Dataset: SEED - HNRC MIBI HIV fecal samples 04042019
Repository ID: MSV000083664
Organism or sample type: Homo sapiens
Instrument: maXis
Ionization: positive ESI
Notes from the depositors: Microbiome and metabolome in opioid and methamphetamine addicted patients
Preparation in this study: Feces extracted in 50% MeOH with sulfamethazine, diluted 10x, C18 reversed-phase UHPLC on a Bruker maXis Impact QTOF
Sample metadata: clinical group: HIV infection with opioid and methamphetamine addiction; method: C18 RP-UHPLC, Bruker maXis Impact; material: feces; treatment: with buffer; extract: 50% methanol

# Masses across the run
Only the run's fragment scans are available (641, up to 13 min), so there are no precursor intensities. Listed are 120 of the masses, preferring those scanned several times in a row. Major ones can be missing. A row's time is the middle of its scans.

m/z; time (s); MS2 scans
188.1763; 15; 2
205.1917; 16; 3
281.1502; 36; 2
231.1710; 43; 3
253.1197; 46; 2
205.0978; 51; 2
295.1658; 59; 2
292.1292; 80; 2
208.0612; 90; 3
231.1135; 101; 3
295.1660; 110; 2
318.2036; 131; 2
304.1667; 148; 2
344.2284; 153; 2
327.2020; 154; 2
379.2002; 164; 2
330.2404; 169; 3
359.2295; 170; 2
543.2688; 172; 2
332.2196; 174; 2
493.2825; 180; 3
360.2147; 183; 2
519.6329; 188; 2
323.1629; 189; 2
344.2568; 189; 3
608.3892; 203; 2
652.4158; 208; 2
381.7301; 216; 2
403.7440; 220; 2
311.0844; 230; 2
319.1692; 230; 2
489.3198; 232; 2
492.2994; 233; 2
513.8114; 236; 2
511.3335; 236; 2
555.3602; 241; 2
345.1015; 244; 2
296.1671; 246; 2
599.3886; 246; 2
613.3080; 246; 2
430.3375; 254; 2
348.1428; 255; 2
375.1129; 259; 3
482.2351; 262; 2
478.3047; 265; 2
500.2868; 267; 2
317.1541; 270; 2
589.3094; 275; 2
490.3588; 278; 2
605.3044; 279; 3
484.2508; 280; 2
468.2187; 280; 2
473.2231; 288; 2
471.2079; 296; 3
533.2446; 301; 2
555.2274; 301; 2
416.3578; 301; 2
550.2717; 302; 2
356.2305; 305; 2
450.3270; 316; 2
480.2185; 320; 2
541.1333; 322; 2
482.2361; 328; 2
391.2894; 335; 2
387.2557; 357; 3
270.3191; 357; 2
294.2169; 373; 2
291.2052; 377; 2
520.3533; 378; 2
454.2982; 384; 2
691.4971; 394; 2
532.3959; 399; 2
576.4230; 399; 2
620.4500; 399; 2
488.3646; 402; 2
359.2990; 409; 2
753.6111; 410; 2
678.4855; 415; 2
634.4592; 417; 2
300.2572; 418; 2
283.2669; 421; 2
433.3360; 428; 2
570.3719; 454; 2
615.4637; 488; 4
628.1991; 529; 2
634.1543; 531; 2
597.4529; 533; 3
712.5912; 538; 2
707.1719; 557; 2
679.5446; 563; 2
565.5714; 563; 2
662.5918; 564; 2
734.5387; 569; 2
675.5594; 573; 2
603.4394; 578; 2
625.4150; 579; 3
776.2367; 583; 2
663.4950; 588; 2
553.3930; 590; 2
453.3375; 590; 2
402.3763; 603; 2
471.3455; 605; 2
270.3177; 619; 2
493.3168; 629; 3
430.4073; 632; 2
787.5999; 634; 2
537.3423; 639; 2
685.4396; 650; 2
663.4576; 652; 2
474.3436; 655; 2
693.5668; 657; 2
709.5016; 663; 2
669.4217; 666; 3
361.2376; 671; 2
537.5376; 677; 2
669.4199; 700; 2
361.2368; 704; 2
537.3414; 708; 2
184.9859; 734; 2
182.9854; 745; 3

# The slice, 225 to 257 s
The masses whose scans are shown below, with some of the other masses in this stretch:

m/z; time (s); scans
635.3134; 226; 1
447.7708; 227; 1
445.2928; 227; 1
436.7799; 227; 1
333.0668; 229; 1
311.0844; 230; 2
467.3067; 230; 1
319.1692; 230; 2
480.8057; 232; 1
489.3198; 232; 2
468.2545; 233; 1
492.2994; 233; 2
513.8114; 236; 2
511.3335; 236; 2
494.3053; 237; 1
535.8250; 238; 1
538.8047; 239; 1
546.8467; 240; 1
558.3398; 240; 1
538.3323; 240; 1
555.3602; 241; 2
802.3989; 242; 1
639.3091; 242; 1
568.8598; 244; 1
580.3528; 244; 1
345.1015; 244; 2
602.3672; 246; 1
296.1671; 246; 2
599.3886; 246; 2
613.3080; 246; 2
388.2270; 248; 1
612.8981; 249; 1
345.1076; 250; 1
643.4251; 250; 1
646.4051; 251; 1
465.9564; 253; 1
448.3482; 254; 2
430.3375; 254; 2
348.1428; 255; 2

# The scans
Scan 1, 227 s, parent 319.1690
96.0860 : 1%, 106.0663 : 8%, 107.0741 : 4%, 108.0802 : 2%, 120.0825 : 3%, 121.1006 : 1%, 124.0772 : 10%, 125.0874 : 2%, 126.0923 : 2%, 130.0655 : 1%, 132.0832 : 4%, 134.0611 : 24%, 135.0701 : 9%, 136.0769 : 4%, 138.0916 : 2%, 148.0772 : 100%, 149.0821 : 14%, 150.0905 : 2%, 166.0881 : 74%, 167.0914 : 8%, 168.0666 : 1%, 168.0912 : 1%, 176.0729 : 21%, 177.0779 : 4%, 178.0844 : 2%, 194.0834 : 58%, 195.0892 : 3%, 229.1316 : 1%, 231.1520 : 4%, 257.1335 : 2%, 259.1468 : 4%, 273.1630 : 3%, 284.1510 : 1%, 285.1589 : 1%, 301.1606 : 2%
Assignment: C17H23N2O4+; most likely C17H22N2O4 as [M+H]+. No structure assigned.
Assigned peaks: m/z 106.0663 C7H8N+; m/z 124.0772 C7H10NO+; m/z 134.0611 C8H8NO+; m/z 148.0772 C9H10NO+; m/z 166.0881 C9H12NO2+; m/z 194.0834 C10H12NO3+; m/z 259.1468 C15H19N2O2+ (C2H4O2 lost)

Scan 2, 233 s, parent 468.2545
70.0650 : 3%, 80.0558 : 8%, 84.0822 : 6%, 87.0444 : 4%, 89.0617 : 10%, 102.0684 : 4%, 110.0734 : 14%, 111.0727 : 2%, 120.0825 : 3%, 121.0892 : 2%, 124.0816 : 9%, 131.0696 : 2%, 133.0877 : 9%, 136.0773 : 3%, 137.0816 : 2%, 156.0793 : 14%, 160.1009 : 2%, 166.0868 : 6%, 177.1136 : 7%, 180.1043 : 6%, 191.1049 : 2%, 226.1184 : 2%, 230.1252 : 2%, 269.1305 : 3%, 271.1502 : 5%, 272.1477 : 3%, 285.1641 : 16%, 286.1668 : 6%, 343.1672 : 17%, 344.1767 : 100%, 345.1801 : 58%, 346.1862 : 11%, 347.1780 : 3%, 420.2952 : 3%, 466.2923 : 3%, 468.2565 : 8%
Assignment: Ion formula C31H34NO3+; adduct and structure open. May be an in-source fragment.
Assigned peaks: m/z 84.0822 C5H10N+; m/z 166.0868 C9H12NO2+; m/z 271.1502 C21H19+; m/z 285.1641 C22H21+; m/z 468.2565 C31H34NO3+ (precursor)

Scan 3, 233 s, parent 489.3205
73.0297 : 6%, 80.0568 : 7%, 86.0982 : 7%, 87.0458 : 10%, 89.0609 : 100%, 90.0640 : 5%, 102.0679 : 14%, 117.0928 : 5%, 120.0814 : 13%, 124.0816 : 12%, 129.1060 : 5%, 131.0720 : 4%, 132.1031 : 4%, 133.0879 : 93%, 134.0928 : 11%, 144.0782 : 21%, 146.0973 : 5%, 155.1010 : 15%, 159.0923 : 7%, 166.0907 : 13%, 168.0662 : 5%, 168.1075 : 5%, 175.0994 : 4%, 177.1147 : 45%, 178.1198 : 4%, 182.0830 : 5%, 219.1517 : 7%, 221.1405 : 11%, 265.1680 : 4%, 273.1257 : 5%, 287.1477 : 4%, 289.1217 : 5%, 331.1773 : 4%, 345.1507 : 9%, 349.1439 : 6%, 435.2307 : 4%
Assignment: Low-mass fragments fit 146.0973 C10H12N+, 120.0814 C8H10N+, 117.0928 C6H13O2+, 89.0609 C4H9O2+, 87.0458 C4H7O2+, 86.0982 C5H12N+, 73.0297 C3H5O2+.

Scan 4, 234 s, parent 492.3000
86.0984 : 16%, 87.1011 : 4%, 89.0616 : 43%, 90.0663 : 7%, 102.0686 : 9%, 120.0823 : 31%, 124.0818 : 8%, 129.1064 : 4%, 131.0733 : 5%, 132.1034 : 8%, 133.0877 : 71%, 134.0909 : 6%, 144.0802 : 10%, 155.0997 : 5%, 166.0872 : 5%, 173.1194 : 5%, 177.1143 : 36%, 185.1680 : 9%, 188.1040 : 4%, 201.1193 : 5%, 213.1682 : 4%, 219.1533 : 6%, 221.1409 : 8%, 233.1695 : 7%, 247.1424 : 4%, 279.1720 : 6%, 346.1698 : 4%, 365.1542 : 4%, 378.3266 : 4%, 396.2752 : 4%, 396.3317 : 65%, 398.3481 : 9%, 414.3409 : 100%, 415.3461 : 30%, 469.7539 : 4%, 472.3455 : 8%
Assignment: Low-mass fragments fit 132.1034 C6H14NO2+, 120.0823 C8H10N+.

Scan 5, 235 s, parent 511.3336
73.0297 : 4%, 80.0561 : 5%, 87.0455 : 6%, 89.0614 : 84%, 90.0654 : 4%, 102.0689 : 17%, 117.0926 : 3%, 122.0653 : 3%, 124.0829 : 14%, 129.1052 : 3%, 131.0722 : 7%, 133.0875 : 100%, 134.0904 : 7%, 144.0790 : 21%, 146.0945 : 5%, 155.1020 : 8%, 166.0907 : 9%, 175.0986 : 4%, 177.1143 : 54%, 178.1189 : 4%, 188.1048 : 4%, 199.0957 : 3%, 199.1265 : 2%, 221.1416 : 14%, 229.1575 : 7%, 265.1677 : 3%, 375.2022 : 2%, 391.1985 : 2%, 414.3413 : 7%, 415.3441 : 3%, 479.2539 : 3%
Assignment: Low-mass fragments fit 89.0614 C4H9O2+, 87.0455 C4H7O2+.

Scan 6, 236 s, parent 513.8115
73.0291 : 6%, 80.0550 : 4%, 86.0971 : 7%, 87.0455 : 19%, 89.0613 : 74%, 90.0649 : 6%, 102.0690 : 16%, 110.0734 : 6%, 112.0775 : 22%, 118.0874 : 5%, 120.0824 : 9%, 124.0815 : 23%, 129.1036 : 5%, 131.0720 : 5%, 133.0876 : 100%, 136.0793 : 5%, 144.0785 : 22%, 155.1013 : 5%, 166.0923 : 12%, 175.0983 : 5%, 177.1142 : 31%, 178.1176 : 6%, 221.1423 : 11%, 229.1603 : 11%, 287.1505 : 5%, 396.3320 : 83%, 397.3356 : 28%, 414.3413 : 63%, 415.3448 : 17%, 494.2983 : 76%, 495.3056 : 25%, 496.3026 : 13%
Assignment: Low-mass fragments fit 129.1036 C6H13N2O+, 120.0824 C8H10N+, 118.0874 C5H12NO2+, 112.0775 C6H10NO+, 89.0613 C4H9O2+, 87.0455 C4H7O2+, 86.0971 C5H12N+, 73.0291 C3H5O2+.

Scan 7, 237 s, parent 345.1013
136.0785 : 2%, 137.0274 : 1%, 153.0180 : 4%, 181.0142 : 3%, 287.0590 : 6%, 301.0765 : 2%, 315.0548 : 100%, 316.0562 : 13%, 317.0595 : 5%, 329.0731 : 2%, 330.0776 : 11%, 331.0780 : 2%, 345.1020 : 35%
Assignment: Candidate ion formulas, none certain: C15H21O7S+ 0.23.

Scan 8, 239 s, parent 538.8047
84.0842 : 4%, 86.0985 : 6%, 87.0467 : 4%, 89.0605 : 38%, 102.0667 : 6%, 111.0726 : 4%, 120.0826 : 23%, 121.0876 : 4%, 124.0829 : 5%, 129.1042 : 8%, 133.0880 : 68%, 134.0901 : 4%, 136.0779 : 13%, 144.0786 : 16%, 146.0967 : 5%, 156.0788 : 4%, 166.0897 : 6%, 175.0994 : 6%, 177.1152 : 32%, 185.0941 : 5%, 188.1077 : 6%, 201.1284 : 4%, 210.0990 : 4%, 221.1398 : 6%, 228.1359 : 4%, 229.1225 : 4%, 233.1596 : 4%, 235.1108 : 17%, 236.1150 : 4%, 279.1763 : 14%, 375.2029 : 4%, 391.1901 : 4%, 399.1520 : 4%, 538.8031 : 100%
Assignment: Low-mass fragments fit 129.1042 C6H13N2O+, 89.0605 C4H9O2+.

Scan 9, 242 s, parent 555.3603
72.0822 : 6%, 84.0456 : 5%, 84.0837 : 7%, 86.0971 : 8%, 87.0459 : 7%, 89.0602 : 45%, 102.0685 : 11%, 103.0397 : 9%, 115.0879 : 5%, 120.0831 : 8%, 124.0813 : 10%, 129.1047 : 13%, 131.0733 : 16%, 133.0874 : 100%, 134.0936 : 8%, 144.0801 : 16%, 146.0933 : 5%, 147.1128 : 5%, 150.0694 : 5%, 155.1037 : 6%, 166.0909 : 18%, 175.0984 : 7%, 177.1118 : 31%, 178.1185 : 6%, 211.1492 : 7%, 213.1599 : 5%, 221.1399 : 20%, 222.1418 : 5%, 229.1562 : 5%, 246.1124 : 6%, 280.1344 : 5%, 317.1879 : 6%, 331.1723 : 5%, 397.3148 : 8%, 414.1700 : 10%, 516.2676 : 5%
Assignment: Low-mass fragments fit 147.1128 C6H15N2O2+, 115.0879 C5H11N2O+, 103.0397 C4H7O3+, 89.0602 C4H9O2+, 86.0971 C5H12N+, 72.0822 C4H10N+.

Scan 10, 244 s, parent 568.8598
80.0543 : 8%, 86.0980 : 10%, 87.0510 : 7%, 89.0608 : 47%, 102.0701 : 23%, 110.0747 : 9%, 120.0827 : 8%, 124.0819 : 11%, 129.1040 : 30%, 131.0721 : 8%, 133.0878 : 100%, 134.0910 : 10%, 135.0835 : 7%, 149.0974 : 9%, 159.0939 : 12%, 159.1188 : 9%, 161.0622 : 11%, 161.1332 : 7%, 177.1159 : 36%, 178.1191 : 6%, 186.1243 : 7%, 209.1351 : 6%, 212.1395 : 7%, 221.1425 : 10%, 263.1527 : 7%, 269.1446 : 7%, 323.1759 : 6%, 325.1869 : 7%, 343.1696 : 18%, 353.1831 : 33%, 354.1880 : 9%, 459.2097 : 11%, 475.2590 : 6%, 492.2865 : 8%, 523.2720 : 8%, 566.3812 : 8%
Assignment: Low-mass fragments fit 161.1332 C12H17+, 129.1040 C6H13N2O+, 89.0608 C4H9O2+, 86.0980 C5H12N+.

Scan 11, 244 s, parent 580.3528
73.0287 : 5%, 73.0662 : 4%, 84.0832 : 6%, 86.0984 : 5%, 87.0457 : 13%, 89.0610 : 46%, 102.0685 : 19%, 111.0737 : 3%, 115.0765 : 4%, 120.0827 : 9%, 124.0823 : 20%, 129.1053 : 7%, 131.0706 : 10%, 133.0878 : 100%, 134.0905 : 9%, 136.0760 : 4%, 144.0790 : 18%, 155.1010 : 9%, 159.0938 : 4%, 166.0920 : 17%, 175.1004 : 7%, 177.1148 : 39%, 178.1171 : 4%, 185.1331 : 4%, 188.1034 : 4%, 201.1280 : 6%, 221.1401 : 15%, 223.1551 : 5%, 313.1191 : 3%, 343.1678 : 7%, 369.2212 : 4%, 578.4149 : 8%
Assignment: Ion formula C24H54NO14+; adduct and structure open. Class: Organooxygen compounds.
Assigned peaks: m/z 73.0287 C3H5O2+; m/z 87.0457 C4H7O2+; m/z 89.0610 C4H9O2+; m/z 131.0706 C6H11O3+; m/z 133.0878 C6H13O3+; m/z 201.1280 C14H17O+; m/z 221.1401 C10H21O5+; m/z 223.1551 C10H23O5+

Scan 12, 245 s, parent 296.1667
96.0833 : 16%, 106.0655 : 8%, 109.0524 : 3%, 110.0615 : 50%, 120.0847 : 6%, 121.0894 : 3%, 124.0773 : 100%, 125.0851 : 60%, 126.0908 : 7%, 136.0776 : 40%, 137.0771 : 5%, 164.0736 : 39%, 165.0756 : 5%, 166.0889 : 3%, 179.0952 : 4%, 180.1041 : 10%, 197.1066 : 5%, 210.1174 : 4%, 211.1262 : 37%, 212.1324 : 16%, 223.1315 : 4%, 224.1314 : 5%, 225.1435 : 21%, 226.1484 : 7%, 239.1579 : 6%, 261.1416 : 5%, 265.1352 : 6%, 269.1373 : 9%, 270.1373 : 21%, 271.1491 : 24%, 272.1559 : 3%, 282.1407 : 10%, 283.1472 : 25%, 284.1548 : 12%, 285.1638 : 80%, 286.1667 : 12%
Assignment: Low-mass fragments fit 124.0773 C7H10NO+, 110.0615 C6H8NO+, 106.0655 C7H8N+.

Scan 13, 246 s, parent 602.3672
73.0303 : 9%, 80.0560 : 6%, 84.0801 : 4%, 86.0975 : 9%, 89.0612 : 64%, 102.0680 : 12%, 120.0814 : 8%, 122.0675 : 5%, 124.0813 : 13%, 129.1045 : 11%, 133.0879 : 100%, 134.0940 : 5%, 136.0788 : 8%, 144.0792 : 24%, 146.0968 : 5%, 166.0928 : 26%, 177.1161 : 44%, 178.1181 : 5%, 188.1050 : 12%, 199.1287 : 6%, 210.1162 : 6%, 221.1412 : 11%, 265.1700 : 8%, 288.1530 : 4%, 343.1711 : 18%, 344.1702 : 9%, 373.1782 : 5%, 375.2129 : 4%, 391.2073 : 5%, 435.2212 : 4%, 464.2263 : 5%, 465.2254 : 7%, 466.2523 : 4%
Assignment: Low-mass fragments fit 146.0968 C10H12N+, 120.0814 C8H10N+, 89.0612 C4H9O2+, 86.0975 C5H12N+.

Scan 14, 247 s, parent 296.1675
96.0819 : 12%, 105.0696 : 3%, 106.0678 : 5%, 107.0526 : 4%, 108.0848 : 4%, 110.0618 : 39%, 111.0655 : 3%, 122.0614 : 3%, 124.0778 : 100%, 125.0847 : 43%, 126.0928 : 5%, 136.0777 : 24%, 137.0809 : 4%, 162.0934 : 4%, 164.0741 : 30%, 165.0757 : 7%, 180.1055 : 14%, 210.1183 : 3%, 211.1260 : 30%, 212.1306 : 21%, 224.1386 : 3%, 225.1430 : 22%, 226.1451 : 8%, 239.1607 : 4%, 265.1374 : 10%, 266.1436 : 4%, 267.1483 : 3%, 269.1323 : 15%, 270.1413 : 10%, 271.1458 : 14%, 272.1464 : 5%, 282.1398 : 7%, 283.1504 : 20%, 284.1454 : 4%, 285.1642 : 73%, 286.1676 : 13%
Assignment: Low-mass fragments fit 110.0618 C6H8NO+, 96.0819 C6H10N+.

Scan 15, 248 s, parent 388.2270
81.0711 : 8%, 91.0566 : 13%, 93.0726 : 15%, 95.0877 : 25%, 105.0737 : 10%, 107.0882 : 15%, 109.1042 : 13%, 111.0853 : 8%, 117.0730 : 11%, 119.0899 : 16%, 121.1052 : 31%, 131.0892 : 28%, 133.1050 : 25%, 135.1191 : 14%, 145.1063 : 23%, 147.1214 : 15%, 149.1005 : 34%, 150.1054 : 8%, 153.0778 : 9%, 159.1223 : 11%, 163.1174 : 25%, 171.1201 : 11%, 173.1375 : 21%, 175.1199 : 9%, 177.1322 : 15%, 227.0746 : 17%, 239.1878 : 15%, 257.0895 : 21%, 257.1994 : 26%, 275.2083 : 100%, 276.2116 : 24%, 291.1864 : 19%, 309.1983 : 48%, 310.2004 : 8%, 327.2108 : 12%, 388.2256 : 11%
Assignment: Low-mass fragments fit 81.0711 C6H9+.

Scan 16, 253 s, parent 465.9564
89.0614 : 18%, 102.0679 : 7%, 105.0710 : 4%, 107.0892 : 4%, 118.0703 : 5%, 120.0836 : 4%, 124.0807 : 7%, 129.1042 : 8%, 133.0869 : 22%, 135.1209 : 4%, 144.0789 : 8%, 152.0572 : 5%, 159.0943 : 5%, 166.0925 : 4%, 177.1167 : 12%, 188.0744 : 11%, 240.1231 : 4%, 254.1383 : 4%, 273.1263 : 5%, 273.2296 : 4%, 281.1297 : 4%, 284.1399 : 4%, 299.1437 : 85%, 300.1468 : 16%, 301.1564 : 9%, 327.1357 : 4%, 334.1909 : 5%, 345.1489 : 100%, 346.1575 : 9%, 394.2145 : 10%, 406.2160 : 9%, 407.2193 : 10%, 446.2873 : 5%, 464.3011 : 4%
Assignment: Low-mass fragments fit 129.1042 C6H13N2O+, 89.0614 C4H9O2+.

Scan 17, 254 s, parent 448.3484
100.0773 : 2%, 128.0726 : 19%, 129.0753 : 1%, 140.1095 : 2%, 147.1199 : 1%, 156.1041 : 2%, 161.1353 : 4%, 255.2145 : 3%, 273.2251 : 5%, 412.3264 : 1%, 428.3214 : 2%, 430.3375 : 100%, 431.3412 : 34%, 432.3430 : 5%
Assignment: Precursor loses H2O to 430.3375. Low-mass fragments fit 128.0726 C6H10NO2+. Candidate ion formulas, none certain: C24H50NO4S+ 0.10.

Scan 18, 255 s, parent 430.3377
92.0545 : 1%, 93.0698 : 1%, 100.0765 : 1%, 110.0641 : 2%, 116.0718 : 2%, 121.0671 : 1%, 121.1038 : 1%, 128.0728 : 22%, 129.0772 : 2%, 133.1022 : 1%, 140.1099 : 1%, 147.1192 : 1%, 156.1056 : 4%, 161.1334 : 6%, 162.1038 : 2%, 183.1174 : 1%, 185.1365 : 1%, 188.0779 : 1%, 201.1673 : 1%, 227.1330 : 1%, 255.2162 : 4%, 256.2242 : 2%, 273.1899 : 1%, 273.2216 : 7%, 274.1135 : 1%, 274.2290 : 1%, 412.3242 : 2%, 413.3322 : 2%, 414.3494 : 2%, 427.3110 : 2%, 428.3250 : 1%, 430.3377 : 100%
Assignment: Low-mass fragments fit 161.1334 C12H17+, 116.0718 C5H10NO2+.

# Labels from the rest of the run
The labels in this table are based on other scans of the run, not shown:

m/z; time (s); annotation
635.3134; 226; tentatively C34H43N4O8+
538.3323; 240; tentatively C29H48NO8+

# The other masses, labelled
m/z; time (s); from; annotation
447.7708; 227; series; likely a PEG-type polymer or detergent, one of a series 44.026 Da apart in neutral mass
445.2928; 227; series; likely a PEG-type polymer or detergent, one of a series 44.026 Da apart in neutral mass
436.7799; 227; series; likely a PEG-type polymer or detergent, one of a series 44.026 Da apart in neutral mass
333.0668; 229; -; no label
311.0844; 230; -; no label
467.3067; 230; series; likely a PEG-type polymer or detergent, one of a series 44.026 Da apart in neutral mass
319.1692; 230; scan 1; probably C17H22N2O4 [M+H]+
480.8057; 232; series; likely a PEG-type polymer or detergent, one of a series 44.026 Da apart in neutral mass
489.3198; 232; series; likely a PEG-type polymer or detergent, one of a series 44.026 Da apart in neutral mass
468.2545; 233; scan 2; probably C31H34NO3+
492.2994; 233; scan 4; no label
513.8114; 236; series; likely a PEG-type polymer or detergent, one of a series 44.026 Da apart in neutral mass
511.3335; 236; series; likely a PEG-type polymer or detergent, one of a series 44.026 Da apart in neutral mass
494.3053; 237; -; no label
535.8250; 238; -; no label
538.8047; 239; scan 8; no label
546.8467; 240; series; likely a PEG-type polymer or detergent, one of a series 44.026 Da apart in neutral mass
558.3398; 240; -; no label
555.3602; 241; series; likely a PEG-type polymer or detergent, one of a series 44.026 Da apart in neutral mass
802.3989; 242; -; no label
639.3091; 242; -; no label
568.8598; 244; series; likely a PEG-type polymer or detergent, one of a series 44.026 Da apart in neutral mass
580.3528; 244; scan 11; C24H54NO14+
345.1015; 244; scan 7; no label
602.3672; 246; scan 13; no label
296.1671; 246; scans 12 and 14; no label
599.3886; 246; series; likely a PEG-type polymer or detergent, one of a series 44.026 Da apart in neutral mass
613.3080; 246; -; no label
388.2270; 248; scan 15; no label
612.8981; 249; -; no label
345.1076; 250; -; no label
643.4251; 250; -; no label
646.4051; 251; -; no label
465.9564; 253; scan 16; no label
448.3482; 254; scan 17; no label
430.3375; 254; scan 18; no label
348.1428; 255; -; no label